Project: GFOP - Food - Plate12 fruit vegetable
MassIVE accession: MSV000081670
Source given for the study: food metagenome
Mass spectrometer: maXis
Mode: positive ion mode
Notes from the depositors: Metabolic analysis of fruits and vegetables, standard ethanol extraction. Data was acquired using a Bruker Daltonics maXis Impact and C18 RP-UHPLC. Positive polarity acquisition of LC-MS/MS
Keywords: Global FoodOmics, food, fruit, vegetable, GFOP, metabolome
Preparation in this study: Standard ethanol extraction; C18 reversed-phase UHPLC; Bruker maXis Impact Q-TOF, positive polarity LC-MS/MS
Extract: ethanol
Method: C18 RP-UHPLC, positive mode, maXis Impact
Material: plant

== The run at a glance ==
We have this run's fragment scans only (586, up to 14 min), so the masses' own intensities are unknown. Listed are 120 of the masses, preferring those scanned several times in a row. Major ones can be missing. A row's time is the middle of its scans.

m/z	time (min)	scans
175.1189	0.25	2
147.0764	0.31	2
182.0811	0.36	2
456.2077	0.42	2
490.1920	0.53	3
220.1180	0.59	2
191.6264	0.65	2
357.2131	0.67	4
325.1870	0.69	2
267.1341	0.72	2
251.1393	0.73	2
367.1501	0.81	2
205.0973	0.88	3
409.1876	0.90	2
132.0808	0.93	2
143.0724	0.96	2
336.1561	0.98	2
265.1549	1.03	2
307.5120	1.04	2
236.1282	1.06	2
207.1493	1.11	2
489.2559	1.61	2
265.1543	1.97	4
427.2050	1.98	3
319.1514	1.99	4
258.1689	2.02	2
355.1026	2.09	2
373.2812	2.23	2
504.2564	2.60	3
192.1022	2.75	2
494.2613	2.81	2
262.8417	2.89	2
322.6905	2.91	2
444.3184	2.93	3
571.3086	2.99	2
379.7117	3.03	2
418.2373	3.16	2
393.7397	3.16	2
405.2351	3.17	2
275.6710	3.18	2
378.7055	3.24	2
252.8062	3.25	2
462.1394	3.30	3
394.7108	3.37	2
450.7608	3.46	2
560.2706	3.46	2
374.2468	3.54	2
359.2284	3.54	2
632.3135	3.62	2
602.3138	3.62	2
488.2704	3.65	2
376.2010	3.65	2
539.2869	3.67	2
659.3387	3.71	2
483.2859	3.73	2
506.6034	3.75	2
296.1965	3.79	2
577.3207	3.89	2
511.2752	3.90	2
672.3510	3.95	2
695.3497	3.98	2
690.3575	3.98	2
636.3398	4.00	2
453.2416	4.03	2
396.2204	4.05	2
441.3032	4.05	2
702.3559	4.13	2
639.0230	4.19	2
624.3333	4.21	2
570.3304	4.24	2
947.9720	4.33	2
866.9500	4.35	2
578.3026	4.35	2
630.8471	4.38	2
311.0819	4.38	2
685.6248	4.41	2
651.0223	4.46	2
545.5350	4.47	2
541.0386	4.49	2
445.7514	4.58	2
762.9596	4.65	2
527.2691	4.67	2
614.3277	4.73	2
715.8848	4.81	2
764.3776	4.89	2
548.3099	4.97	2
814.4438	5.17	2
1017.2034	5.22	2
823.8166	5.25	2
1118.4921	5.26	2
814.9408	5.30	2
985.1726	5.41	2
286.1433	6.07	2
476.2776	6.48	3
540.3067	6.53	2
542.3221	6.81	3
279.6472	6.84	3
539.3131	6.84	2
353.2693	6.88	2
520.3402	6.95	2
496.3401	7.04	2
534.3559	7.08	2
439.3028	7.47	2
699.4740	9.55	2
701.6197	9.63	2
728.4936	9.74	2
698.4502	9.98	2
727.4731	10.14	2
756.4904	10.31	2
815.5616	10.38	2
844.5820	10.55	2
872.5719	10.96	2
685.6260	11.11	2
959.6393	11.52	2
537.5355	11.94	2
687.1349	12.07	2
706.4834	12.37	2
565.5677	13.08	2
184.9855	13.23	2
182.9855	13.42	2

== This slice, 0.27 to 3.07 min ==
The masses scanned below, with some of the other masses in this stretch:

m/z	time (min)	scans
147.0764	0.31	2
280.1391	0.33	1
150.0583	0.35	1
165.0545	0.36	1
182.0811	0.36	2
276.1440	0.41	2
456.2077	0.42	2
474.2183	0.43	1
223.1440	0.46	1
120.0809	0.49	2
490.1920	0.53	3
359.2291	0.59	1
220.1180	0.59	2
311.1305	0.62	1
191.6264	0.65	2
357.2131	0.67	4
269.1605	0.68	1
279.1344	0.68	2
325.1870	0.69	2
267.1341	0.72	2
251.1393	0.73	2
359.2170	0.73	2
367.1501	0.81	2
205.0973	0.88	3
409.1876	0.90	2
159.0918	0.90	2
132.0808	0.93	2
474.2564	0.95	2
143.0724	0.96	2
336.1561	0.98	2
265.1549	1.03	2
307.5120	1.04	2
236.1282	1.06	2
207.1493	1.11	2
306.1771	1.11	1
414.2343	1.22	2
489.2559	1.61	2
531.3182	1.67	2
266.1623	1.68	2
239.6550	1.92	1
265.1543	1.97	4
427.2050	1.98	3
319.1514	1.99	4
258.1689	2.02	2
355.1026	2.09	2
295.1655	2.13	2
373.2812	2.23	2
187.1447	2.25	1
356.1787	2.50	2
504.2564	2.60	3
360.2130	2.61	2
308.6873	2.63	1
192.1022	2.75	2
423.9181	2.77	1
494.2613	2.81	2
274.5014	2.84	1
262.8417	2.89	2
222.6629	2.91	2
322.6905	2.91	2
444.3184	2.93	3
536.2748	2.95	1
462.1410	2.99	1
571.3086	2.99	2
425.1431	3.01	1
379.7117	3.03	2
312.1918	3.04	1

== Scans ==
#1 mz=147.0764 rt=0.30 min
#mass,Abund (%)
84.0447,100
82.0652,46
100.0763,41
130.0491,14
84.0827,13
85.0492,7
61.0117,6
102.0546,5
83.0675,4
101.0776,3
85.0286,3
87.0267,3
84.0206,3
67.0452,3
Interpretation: [M+H]+ of C5H10N2O3; best candidate, uncertain: Glutamine, NC(=O)CCC(N)C(=O)O. Likely class: Carboxylic acids and derivatives.
Fragment ions: 84.0447 C4H6NO+ (CH5NO2 lost); 102.0546 C4H8NO2+ (CH3NO lost); 130.0491 C5H8NO3+ (NH3 lost)
Chance of each structure for C5H10N2O3 [M+H]+: Glutamine, NC(=O)CCC(N)C(=O)O 56%; [(1R)-1,4-diamino-4-oxobutyl] formate, NC(=O)CCC(N)OC=O 5%; not listed 39%

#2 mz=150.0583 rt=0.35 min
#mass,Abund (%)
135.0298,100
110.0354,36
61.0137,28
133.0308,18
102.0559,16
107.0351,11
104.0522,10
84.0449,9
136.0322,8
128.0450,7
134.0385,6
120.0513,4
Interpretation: Ion formula C5H12NO2S+; adduct and structure open. Some main peaks are unassigned, so the spectrum may be mixed.

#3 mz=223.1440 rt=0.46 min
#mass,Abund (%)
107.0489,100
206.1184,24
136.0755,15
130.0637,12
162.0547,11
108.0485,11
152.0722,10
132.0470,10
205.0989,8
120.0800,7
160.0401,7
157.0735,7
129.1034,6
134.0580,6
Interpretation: Ion formula probably C12H19N2O2+. Another ion of the same compound would help confirm this.
Fragment ions: 107.0489 C7H7O+ (C5H12N2O lost); 136.0755 C8H10NO+ (C4H9NO lost); 206.1184 C12H16NO2+ (NH3 lost)

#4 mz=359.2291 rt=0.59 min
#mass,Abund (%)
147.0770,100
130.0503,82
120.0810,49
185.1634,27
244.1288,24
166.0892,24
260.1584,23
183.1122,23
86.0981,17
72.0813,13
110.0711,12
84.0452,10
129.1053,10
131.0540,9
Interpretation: Ion formula probably C16H31N4O5+. This spectrum alone may not be enough to confirm it.
Fragment ions: 72.0813 C4H10N+; 84.0452 C4H6NO+; 110.0711 C5H8N3+; 130.0503 C5H8NO3+; 147.0770 C5H11N2O3+; 183.1122 C9H15N2O2+ (C7H16N2O3 lost); 244.1288 C10H18N3O4+ (C6H13NO lost)
Chance of each structure for C16H30N4O5 [M+H]+: Val-Gln-Leu, CC(C)CC(NC(=O)C(CCC(N)=O)NC(=O)C(N)C(C)C)C(=O)O 11%; Val-Gln-Ile, CCC(C)C(NC(=O)C(CCC(N)=O)NC(=O)C(N)C(C)C)C(=O)O 3%; not listed 86%

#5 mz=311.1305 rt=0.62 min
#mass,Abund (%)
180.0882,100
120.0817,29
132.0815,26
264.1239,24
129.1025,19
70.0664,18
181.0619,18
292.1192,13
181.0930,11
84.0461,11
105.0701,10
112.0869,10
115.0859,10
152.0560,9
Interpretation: Small ions: 132.0815 C9H10N+, 105.0701 C8H9+. Formula: undetermined. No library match.

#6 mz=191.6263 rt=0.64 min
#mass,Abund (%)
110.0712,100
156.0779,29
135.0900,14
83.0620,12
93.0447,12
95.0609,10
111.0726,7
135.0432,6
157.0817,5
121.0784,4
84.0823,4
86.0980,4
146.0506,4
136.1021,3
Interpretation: Formula: undetermined. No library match.

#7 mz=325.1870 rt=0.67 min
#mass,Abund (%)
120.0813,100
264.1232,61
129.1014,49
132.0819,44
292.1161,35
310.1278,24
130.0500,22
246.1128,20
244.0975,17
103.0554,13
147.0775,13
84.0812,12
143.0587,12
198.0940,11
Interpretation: Small ions: 130.0500 C5H8NO3+, 84.0812 C5H10N+. Formula: undetermined. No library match.

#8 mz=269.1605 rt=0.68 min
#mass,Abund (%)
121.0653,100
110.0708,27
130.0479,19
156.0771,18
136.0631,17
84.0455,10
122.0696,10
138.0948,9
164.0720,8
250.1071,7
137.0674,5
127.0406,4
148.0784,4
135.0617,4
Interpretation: Small ions: 156.0771 C6H10N3O2+, 110.0708 C5H8N3+. Possible markers: 110.0708 (histidine immonium). Formula candidates: C12H21N4O3+ 0.32. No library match.

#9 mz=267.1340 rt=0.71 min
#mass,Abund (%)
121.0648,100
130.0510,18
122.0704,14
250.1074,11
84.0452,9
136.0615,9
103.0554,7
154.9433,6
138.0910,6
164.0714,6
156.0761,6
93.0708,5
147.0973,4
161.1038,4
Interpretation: Precursor loses NH3 to 250.1074. Formula candidates: C13H19N2O4+ 0.93. Top candidate: [M+H]+ of C13H18N2O4. If C13H19N2O4+: assigned product ions: 250.1074 C13H16NO4+, 164.0714 C9H10NO2+, 138.0910 C8H12NO+, 136.0615 C4H10NO4+, 130.0510 C5H8NO3+, 121.0648 C8H9O+, 93.0708 C7H9+, 84.0452 C4H6NO+. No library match.

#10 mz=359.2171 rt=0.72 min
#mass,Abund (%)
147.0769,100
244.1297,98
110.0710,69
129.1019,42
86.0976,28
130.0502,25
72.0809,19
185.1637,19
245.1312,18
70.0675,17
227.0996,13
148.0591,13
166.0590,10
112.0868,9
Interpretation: Small ions: 147.0769 C5H11N2O3+, 130.0502 C5H8NO3+, 112.0868 C5H10N3+, 110.0710 C5H8N3+, 72.0809 C4H10N+. Possible markers: 110.0710 (histidine immonium). Formula: undetermined. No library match.

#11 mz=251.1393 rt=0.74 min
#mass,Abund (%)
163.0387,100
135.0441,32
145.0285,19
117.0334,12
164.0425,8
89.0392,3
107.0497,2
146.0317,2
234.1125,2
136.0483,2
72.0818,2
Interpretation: Likely Caffeoyl putrescin, NCCCCNC(=O)C=Cc1ccc(O)c(O)c1 (C13H18N2O3, [M+H]+). Likely class: Cinnamic acids and derivatives.
Fragment ions: 117.0334 C8H5O+ (C5H14N2O2 lost); 135.0441 C8H7O2+ (piece *C=Cc1ccc(O)c(O)c1); 163.0387 C9H7O3+ caffeoyl acylium
Chance of each structure for C13H18N2O3 [M+H]+: Caffeoyl putrescin, NCCCCNC(=O)C=Cc1ccc(O)c(O)c1 88%; not listed 12%

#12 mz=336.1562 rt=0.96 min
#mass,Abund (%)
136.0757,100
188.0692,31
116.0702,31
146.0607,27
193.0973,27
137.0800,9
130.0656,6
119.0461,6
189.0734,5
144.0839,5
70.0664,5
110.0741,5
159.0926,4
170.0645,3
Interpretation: Tentatively Gly-Tyr-Pro, NCC(=O)NC(Cc1ccc(O)cc1)C(=O)N1CCCC1C(=O)O or a related isomer (C16H21N3O5, [M+H]+). Likely class: Carboxylic acids and derivatives.
Fragment ions: 116.0702 C5H10NO2+; 119.0461 C3H7N2O3+; 130.0656 C9H8N+; 136.0757 C8H10NO+; 146.0607 C9H8NO+ (C7H14N2O4 lost); 193.0973 C10H13N2O2+ (C6H9NO3 lost)
Chance of each structure for C16H21N3O5 [M+H]+: Gly-Tyr-Pro, NCC(=O)NC(Cc1ccc(O)cc1)C(=O)N1CCCC1C(=O)O 43%; Tyr-Gly-Pro, NC(Cc1ccc(O)cc1)C(=O)NCC(=O)N1CCCC1C(=O)O 5%; not listed 52%

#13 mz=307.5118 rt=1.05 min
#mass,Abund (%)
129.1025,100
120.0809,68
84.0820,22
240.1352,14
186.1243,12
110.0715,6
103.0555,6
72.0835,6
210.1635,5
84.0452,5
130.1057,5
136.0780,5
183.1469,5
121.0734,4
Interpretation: Small ions: 84.0452 C4H6NO+. Formula: undetermined. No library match.

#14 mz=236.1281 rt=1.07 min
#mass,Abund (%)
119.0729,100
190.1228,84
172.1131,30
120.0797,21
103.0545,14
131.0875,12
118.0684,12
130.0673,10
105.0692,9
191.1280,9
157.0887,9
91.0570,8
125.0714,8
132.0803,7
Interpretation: Precursor loses CH2O2 to 190.1228, CH2O2 + H2O to 172.1131. Small ions: 132.0803 C9H10N+, 103.0545 C8H7+. Formula: undetermined. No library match.

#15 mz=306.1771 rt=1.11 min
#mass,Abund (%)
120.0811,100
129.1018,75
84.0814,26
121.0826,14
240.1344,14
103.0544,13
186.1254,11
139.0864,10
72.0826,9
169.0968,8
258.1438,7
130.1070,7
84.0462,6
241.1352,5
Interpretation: Small ions: 103.0544 C8H7+, 84.0814 C5H10N+. Possible markers: 84.0814 (lysine or pipecolate immonium). Formula: undetermined. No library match.

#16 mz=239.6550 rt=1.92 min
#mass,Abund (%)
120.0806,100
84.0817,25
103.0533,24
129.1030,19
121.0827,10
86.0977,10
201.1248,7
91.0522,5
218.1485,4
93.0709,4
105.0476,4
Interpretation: Formula: undetermined. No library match.

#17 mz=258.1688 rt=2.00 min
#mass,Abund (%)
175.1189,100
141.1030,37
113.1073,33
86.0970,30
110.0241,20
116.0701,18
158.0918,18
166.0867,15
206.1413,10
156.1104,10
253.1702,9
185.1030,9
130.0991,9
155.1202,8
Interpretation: Small ions: 116.0701 C5H10NO2+, 113.1073 C6H13N2+, 86.0970 C5H12N+. Possible markers: 86.0970 (leucine or isoleucine immonium). Formula: undetermined. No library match.

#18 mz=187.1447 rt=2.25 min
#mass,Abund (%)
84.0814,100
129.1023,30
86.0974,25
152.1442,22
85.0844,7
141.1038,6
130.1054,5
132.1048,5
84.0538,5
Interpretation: Ion formula probably C9H19N2O2+. This spectrum alone may not be enough to confirm it.
Fragment ions: 84.0814 C5H10N+ (C4H9NO2 lost); 86.0974 C5H12N+ (C4H7NO2 lost)

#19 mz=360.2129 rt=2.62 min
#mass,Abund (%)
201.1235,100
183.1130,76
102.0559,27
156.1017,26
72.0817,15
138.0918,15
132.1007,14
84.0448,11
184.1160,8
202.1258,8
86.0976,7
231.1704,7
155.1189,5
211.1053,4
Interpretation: Tentatively Glu-Val-Leu, CC(C)CC(NC(=O)C(NC(=O)C(N)CCC(=O)O)C(C)C)C(=O)O or a related isomer (C16H29N3O6, [M+H]+).
Fragment ions: 72.0817 C4H10N+; 84.0448 C4H6NO+; 102.0559 C4H8NO2+; 138.0918 C8H12NO+; 155.1189 C8H15N2O+; 156.1017 C8H14NO2+; 183.1130 C9H15N2O2+ (C7H15NO4 lost); 201.1235 C9H17N2O3+ (C7H13NO3 lost); 231.1704 C11H23N2O3+ (C5H7NO3 lost)
Chance of each structure for C16H29N3O6 [M+H]+: Glu-Val-Leu, CC(C)CC(NC(=O)C(NC(=O)C(N)CCC(=O)O)C(C)C)C(=O)O 32%; Glu-Val-Ile, CCC(C)C(NC(=O)C(NC(=O)C(N)CCC(=O)O)C(C)C)C(=O)O 11%; not listed 57%

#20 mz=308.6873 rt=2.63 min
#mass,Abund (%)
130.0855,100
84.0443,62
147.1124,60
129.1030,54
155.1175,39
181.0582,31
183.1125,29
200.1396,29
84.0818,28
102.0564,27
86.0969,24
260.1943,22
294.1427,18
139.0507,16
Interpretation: Small ions: 86.0969 C5H12N+, 84.0443 C4H6NO+. Possible markers: 86.0969 (leucine or isoleucine immonium), 84.0443 (glutamate or glutamine fragment). Formula: undetermined. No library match.

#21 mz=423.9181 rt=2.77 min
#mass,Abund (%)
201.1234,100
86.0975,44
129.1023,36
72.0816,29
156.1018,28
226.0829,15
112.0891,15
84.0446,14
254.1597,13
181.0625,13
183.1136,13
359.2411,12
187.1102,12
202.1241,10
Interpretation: Small ions: 156.1018 C8H14NO2+, 84.0446 C4H6NO+. Formula: undetermined. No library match.

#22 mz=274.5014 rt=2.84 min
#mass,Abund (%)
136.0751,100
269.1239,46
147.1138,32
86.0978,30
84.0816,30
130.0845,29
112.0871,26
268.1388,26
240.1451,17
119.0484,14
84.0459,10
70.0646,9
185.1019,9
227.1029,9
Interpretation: Small ions: 70.0646 C4H8N+. Formula: undetermined. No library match.

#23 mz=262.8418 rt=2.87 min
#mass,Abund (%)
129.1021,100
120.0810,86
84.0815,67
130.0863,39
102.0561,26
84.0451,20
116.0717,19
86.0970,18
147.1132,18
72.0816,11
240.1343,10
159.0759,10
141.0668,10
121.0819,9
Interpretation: Formula: undetermined. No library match.

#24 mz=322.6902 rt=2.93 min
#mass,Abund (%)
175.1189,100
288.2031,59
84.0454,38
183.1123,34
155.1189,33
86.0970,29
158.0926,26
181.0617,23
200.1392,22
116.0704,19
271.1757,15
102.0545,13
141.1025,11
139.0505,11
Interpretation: Small ions: 116.0704 C5H10NO2+, 102.0545 C4H8NO2+, 86.0970 C5H12N+. Possible markers: 86.0970 (leucine or isoleucine immonium). Formula: undetermined. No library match.

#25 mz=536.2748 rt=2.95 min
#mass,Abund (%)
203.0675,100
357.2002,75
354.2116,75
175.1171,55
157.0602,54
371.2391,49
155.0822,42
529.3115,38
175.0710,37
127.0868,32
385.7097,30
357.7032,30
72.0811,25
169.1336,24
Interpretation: Small ions: 169.1336 C9H17N2O+, 155.0822 C7H11N2O2+, 127.0868 C6H11N2O+, 72.0811 C4H10N+. Formula: undetermined. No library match.

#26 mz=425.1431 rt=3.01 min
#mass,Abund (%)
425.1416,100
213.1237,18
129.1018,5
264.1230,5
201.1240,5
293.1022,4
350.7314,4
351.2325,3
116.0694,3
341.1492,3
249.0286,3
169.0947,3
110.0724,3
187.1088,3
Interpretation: Precursor loses C5H8O4 to 293.1022. Formula: undetermined. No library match.

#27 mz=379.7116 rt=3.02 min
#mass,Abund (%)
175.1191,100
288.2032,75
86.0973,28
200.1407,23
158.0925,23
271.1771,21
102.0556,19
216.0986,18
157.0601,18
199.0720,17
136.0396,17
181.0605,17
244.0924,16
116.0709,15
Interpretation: Small ions: 158.0925 C6H12N3O2+, 116.0709 C5H10NO2+, 102.0556 C4H8NO2+. Formula: undetermined. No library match.

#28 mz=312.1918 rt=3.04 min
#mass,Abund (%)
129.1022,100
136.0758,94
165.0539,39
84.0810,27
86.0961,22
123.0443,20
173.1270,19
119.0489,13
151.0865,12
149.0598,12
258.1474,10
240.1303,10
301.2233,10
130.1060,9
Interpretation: Ion formula probably C15H26N3O4+. Likely class: Carboxylic acids and derivatives.
Fragment ions: 84.0810 C5H10N+; 86.0961 C5H12N+; 119.0489 C8H7O+ (C7H19N3O3 lost); 123.0443 C7H7O2+ (C8H19N3O2 lost); 136.0758 C8H10NO+ (C7H16N2O3 lost); 149.0598 C9H9O2+ (C6H17N3O2 lost); 151.0865 C8H11N2O+ (C7H15NO3 lost); 165.0539 C9H9O3+ (C6H17N3O lost)
Chance of each structure for C15H22N2O4 [M+NH4]+: 2-(6-aminohexanoylamino)-3-(4-hydroxyphenyl)propanoic acid, NCCCCCC(=O)NC(Cc1ccc(O)cc1)C(=O)O 8%; Ile-Tyr, CCC(C)C(N)C(=O)NC(Cc1ccc(O)cc1)C(=O)O 4%; H-Leu-Tyr-OH, CC(C)CC(N)C(=O)NC(Cc1ccc(O)cc1)C(=O)O 4%; not listed 84%

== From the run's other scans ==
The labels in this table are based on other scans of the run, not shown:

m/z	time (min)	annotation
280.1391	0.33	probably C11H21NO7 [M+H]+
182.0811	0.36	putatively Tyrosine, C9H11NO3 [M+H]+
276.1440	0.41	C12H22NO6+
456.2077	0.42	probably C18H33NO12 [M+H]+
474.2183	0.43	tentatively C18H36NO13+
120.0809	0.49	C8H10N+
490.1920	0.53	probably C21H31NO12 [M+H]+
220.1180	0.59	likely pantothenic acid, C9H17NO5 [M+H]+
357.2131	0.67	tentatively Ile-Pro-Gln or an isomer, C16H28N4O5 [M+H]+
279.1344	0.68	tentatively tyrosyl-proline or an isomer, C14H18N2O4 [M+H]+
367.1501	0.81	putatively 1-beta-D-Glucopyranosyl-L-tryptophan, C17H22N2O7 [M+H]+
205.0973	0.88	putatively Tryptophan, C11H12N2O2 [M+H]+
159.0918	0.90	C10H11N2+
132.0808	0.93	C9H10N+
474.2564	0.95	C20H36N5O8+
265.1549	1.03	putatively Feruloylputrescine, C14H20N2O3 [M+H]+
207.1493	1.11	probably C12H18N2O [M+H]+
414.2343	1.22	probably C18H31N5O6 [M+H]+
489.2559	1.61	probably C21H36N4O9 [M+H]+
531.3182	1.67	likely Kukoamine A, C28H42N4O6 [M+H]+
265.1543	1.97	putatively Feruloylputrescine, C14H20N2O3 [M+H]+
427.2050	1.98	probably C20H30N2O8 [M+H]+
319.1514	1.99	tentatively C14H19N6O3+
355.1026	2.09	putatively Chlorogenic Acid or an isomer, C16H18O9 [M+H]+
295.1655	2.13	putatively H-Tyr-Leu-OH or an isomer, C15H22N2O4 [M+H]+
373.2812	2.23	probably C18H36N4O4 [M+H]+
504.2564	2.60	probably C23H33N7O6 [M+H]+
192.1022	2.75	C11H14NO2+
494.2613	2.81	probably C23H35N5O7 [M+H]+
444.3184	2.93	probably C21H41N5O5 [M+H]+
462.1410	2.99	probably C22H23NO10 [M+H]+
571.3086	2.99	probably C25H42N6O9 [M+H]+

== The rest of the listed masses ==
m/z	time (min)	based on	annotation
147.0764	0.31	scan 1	tentatively Glutamine, C5H10N2O3 [M+H]+
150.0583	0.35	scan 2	probably C5H12NO2S+ (the spectrum may be mixed)
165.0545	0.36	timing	probably [M+H-NH3]+ of the molecule that gives 182.0811 (putatively Tyrosine)
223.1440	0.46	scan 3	tentatively C12H19N2O2+
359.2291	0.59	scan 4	tentatively C16H31N4O5+
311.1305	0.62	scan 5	unknown
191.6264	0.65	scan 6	unknown
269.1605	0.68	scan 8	unknown
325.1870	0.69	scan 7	unknown
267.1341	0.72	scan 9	unknown
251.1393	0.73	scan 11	likely Caffeoyl putrescin, C13H18N2O3 [M+H]+
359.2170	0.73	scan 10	unknown
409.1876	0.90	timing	probably [2M+H]+ of the molecule that gives 205.0973 (putatively Tryptophan)
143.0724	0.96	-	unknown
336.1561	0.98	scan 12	tentatively Gly-Tyr-Pro or an isomer, C16H21N3O5 [M+H]+
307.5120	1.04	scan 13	unknown
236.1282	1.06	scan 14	unknown
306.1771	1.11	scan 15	unknown
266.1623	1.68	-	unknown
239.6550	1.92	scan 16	unknown
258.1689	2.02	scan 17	unknown
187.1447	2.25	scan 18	tentatively C9H19N2O2+
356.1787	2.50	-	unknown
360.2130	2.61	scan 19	tentatively Glu-Val-Leu or an isomer, C16H29N3O6 [M+H]+
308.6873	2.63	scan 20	unknown
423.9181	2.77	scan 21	unknown
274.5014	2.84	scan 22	unknown
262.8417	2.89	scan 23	unknown
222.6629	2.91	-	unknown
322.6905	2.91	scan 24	unknown
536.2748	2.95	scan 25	unknown
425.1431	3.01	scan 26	unknown
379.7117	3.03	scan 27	unknown
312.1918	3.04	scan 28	tentatively C15H26N3O4+

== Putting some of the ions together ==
- At 0.36 min, 2 masses probably come from one molecule, putatively Tyrosine (C9H11NO3): 182.0811 [M+H]+ and 165.0545 [M+H-NH3]+.
- At 0.88 min, 2 masses probably come from one molecule, putatively Tryptophan (C11H12N2O2): 205.0973 [M+H]+ and 409.1876 [2M+H]+.